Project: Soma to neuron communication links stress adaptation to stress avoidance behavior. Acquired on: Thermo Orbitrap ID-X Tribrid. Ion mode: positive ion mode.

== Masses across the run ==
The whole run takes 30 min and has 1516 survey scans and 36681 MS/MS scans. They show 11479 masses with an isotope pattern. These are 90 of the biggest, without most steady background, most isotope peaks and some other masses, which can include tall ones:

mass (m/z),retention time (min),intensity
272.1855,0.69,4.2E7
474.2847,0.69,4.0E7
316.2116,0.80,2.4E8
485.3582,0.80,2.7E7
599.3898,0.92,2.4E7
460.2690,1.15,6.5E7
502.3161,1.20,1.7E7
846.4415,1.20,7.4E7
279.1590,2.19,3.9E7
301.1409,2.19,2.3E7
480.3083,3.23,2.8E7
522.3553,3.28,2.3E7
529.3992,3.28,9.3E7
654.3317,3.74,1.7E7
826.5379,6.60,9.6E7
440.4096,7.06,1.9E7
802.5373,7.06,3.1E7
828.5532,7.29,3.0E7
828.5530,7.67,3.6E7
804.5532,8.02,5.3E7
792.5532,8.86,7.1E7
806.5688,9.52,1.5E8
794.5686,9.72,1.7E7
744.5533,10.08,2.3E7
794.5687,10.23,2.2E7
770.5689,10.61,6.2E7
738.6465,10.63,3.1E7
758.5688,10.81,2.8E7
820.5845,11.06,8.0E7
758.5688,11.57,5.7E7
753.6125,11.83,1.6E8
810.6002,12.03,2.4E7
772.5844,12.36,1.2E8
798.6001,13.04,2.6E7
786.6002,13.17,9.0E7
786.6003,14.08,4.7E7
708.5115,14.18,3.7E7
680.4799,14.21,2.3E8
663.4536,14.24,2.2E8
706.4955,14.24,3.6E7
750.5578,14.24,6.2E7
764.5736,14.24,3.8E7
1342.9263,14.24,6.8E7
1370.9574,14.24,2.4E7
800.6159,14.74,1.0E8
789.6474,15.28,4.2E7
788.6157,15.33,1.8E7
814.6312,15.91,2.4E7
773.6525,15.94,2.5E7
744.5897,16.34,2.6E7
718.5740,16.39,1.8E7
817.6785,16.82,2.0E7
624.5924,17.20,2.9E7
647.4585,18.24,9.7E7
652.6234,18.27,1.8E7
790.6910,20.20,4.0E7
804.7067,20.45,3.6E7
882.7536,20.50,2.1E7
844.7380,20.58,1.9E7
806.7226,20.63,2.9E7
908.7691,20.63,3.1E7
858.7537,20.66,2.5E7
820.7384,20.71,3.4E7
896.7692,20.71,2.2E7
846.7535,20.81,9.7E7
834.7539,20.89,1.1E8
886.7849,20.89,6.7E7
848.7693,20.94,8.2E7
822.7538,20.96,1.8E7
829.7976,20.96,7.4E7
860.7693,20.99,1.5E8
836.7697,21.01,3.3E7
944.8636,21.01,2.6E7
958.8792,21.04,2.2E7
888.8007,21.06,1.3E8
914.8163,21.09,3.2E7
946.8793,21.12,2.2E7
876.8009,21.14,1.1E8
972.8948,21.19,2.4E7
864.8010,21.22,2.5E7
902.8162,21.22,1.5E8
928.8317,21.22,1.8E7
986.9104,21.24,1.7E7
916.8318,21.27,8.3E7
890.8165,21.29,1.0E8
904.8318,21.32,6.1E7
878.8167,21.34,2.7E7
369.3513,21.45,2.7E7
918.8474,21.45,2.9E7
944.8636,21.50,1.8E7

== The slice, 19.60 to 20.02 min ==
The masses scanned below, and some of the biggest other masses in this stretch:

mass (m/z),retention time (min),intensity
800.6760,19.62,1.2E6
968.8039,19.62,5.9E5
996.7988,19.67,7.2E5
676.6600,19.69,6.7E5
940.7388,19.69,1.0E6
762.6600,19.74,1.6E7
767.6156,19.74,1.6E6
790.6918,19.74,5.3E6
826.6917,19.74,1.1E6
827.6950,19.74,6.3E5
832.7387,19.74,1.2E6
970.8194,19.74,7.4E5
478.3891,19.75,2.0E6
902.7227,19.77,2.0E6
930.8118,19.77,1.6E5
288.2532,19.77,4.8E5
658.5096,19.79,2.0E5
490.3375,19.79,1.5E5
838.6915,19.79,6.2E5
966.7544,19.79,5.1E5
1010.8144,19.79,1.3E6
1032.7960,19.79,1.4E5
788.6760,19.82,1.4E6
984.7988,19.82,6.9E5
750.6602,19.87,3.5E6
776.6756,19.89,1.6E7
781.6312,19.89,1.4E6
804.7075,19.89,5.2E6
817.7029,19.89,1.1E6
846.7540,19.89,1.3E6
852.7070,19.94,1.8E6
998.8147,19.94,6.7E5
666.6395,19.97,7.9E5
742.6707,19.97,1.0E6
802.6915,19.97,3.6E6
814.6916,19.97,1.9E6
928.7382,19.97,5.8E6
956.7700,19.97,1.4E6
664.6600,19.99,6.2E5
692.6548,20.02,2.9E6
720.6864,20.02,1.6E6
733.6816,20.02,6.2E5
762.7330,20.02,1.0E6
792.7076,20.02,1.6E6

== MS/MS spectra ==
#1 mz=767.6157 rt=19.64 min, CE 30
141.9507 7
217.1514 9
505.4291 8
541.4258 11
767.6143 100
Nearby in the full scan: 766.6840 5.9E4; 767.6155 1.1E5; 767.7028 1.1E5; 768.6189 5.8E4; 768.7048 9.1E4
Tentative composition C47H84NaO6+. This scan alone may not settle the call. The spectrum may be mixed.

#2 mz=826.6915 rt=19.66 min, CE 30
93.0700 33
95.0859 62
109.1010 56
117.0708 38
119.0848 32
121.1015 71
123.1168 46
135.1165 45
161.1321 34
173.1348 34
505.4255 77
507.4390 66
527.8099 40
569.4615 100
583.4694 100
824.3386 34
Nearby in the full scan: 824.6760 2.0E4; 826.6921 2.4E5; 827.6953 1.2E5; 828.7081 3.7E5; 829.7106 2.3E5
Assigned ions: 583.4694 C38H63O4+, 507.4390 C32H59O4+, 505.4255 C32H57O4+, 121.1015 C9H13+, 109.1010 C8H13+, 95.0859 C7H11+. Ion formula C52H92NO6+; adduct and structure open.

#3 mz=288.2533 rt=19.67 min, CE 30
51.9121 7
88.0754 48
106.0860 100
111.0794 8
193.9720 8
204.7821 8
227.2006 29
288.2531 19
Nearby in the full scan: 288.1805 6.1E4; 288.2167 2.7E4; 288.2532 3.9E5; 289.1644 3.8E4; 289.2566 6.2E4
Assigned product ions: 227.2006 C14H27O2+, 111.0794 C7H11O+, 106.0860 C4H12NO2+, 88.0754 C4H10NO+. Lauryl diethanolamide, CCCCCCCCCCCC(=O)N(CCO)CCO or a close isomer (C16H33NO3, [M+H]+). Class: Fatty Acyls.
Candidates for C16H33NO3 [M+H]+, with the chance of each: Lauryl diethanolamide, CCCCCCCCCCCC(=O)N(CCO)CCO, p=16% | something else, p=84%

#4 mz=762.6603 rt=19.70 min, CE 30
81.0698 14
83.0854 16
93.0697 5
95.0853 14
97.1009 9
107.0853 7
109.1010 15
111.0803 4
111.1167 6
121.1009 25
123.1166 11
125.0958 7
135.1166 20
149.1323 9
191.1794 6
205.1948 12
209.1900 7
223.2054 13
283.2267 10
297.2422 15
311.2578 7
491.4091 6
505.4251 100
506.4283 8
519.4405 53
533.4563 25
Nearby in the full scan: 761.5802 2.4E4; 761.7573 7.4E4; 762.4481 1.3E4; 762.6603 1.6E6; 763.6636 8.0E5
Peaks explained: 519.4405 C33H59O4+, 505.4251 C32H57O4+. Lipid: TG 44:3 (C47H84O6, [M+NH4]+). Only the total of carbons and double bonds is known.

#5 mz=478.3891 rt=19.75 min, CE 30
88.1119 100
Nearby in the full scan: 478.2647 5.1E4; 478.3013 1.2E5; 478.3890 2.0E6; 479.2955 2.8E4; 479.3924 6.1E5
Tentative composition C29H52NO4+.

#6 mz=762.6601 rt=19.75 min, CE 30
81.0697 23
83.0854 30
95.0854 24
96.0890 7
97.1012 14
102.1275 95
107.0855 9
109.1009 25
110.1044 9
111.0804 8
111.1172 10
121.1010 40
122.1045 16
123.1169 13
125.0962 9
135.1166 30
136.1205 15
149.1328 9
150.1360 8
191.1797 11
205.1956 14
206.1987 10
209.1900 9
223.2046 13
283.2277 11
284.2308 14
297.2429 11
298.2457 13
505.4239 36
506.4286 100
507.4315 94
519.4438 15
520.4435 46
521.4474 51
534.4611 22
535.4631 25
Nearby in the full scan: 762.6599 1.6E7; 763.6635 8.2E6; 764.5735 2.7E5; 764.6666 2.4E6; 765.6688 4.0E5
Assigned ions: 505.4239 C32H57O4+, 135.1166 C10H15+, 121.1010 C9H13+, 83.0854 C6H11+. Ion formula C47H88NO6+; adduct and structure open.

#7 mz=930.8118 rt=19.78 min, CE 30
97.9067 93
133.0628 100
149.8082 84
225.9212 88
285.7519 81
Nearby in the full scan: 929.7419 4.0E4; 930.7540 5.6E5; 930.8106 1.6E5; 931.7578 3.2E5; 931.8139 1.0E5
Ion formula C58H108NO7+; adduct and structure open. This scan alone may not settle the call. Some main peaks are unassigned, so the spectrum may be mixed. The spectrum may be mixed.

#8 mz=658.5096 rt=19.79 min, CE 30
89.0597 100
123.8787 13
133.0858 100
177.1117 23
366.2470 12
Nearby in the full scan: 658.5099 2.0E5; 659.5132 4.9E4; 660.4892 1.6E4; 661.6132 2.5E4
Assigned product ions: 177.1117 C8H17O4+, 133.0858 C6H13O3+, 89.0597 C4H9O2+. C33H72NO11+; most likely C33H68O11 as [M+NH4]+. No structure assigned.
Candidates for C33H68O11 [M+NH4]+, with the chance of each: C13-Alcohol-10-ethoxylate, CCCCCCCCCCCCCOCCOCCOCCOCCOCCOCCOCCOCCOCCOCCO, p=18% | something else, p=82%

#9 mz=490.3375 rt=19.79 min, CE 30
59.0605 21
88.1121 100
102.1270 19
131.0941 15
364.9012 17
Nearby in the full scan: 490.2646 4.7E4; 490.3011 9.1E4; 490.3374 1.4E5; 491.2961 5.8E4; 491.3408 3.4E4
By mass alone: 88.1121 C5H14N+, 59.0605 C2H7N2+. The spectrum may be mixed.

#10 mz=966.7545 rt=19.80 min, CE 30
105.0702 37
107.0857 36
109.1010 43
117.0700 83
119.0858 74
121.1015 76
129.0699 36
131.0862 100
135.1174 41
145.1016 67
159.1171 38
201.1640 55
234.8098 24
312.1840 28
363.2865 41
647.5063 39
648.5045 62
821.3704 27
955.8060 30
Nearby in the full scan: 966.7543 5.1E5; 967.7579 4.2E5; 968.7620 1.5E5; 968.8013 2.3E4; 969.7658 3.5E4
Fragments: 131.0862 C10H11+, 117.0700 C9H9+. Ion formula C63H100NO6+; adduct and structure open.

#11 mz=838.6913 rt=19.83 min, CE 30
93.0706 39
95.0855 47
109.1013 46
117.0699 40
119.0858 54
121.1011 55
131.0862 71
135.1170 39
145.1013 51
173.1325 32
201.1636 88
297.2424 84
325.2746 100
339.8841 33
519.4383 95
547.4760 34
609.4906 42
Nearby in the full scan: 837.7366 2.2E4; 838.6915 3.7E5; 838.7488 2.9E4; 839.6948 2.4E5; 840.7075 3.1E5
Fragment formulas: 297.2424 C18H33O3+, 201.1636 C15H21+, 131.0862 C10H11+, 121.1011 C9H13+. Ion formula C53H92NO6+; adduct and structure open. Class: Glycerolipids.

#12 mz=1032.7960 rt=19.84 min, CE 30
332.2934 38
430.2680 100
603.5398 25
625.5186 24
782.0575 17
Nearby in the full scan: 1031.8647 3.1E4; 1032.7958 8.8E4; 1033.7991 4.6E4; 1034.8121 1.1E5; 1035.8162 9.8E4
[M+Na]+ of C59H112NO9P; a weak lead is CCCCCCC=CCCCCCCCC(=O)OC(COC(=O)CCCCCCCCCC=CCCCCCCCC)COP(=O)(O)OCCNC(=O)CCCCCCCCCCCCCCCCC or something close to it. Another ion of the same compound would help confirm this.

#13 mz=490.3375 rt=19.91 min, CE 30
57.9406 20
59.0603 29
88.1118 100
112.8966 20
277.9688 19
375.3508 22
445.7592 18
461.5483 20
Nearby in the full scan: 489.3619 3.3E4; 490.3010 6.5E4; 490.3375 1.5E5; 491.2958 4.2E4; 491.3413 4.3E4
By mass alone: 88.1118 C5H14N+, 59.0603 C2H7N2+.

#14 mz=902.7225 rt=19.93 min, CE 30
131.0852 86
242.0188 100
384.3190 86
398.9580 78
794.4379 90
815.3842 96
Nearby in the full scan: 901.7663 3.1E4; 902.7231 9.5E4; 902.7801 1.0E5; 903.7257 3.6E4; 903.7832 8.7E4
Tentative composition C58H96NO6+. This scan alone may not settle the call. Some main peaks are unassigned, so the spectrum may be mixed. The spectrum may be mixed.

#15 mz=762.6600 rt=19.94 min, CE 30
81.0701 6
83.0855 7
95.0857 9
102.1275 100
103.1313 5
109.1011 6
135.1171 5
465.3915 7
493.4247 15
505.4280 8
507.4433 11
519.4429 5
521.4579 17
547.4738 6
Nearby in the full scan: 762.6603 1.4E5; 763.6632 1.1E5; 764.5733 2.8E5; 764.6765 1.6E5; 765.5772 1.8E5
Fragment formulas: 493.4247 C31H57O4+, 95.0857 C7H11+, 83.0855 C6H11+. Ion formula C47H88NO6+; adduct and structure open.

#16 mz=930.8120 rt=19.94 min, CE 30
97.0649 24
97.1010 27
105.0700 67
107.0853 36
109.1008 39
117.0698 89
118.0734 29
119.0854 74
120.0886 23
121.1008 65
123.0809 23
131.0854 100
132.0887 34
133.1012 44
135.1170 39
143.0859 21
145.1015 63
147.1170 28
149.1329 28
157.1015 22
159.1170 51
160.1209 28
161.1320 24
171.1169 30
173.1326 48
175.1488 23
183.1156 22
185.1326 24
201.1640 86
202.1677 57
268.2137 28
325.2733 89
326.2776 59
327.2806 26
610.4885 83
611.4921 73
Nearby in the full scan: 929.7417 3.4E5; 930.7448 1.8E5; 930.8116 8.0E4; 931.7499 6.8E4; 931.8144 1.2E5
By mass alone: 131.0854 C10H11+, 121.1008 C9H13+, 119.0854 C9H11+, 117.0698 C9H9+, 105.0700 C8H9+. The spectrum may be mixed.

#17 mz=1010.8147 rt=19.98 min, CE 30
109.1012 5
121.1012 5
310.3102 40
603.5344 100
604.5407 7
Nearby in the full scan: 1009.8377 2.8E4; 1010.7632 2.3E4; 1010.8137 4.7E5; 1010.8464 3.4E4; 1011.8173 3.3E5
Elutes with scan 12, and together they fit one molecule, C59H112NO9P, as [M+Na]+ there and [M+H]+ here. So this ion is probably C59H113NO9P+.
Candidates for C59H112NO9P [M+H]+, with the chance of each: CCCCCCCCC=CCCCCCCCC(=O)OCC(COP(=O)(O)OCCNC(=O)CCCCCCCCCCCCCCCCC)OC(=O)CCCCCCCC=CCCCCCCCC, p=44% | something else, p=56%

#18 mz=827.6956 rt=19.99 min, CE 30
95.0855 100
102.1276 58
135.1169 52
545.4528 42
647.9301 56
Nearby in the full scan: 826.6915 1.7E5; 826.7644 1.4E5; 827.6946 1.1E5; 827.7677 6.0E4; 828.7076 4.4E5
Ion formula C52H92NO6+; adduct and structure open. The selected precursor is its M+1 isotope peak.

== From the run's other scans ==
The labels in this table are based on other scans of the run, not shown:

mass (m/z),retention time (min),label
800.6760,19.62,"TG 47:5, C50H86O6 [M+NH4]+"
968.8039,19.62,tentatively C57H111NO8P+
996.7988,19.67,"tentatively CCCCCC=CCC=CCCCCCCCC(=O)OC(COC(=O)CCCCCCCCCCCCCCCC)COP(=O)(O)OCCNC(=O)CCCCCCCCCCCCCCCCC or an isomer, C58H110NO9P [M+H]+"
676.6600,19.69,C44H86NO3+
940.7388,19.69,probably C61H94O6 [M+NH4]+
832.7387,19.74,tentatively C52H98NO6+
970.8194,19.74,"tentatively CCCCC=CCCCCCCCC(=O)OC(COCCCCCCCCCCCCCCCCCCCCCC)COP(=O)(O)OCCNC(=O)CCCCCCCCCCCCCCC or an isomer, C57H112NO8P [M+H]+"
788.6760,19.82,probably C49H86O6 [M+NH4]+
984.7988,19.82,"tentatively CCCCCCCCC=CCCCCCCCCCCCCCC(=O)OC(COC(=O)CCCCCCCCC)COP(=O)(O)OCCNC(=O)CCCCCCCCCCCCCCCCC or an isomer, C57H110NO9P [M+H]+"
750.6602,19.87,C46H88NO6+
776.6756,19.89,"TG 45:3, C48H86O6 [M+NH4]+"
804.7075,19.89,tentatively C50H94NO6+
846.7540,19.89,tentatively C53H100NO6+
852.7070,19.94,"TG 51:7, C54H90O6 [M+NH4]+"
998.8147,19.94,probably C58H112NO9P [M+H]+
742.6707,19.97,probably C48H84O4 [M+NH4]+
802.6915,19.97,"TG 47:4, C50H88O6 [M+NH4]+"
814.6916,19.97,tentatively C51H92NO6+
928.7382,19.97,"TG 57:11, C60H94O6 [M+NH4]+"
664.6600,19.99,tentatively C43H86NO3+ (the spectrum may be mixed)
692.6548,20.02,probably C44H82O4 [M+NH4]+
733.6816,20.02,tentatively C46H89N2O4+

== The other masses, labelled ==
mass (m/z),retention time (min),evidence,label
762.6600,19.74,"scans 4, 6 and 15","TG 44:3, C47H84O6 [M+NH4]+"
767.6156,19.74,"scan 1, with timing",probably [M+Na]+ of the molecule that gives 762.6600 (TG 44:3)
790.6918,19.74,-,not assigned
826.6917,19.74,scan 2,C52H92NO6+
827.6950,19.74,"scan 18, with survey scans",probably an isotope peak of 826.6917
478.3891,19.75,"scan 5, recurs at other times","tentatively C29H52NO4+ (perhaps background, or a peak's tail)"
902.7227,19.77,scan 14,tentatively C58H96NO6+ (the spectrum may be mixed)
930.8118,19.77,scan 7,probably C58H108NO7+ (the spectrum may be mixed)
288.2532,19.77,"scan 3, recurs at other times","Lauryl diethanolamide or an isomer, C16H33NO3 [M+H]+, usually a lab contaminant (perhaps background, or a peak's tail)"
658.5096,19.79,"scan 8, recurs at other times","probably C33H68O11 [M+NH4]+ (perhaps background, or a peak's tail)"
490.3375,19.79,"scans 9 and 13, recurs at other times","not assigned (perhaps background, or a peak's tail)"
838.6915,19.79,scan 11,C53H92NO6+
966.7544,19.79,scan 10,C63H100NO6+
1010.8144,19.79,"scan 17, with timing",probably [M+H]+ of the molecule that gives 1032.7960 (C59H112NO9P)
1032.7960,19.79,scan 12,"tentatively CCCCCCC=CCCCCCCCC(=O)OC(COC(=O)CCCCCCCCCC=CCCCCCCCC)COP(=O)(O)OCCNC(=O)CCCCCCCCCCCCCCCCC or an isomer, C59H112NO9P [M+Na]+"
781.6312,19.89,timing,probably [M+Na]+ of the molecule that gives 776.6756 (TG 45:3)
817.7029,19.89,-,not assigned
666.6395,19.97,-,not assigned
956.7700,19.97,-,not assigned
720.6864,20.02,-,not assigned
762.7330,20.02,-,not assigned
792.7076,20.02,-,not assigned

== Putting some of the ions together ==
- At 19.74 min, 2 masses probably come from one molecule, TG 44:3 (C47H84O6): 762.6600 [M+NH4]+ and 767.6156 [M+Na]+.
- At 19.79 min, 2 masses probably come from one molecule, tentatively CCCCCCC=CCCCCCCCC(=O)OC(COC(=O)CCCCCCCCCC=CCCCCCCCC)COP(=O)(O)OCCNC(=O)CCCCCCCCCCCCCCCCC or an isomer (C59H112NO9P): 1032.7960 [M+Na]+ and 1010.8144 [M+H]+.
- At 19.89 min, 2 masses probably come from one molecule, TG 45:3 (C48H86O6): 776.6756 [M+NH4]+ and 781.6312 [M+Na]+.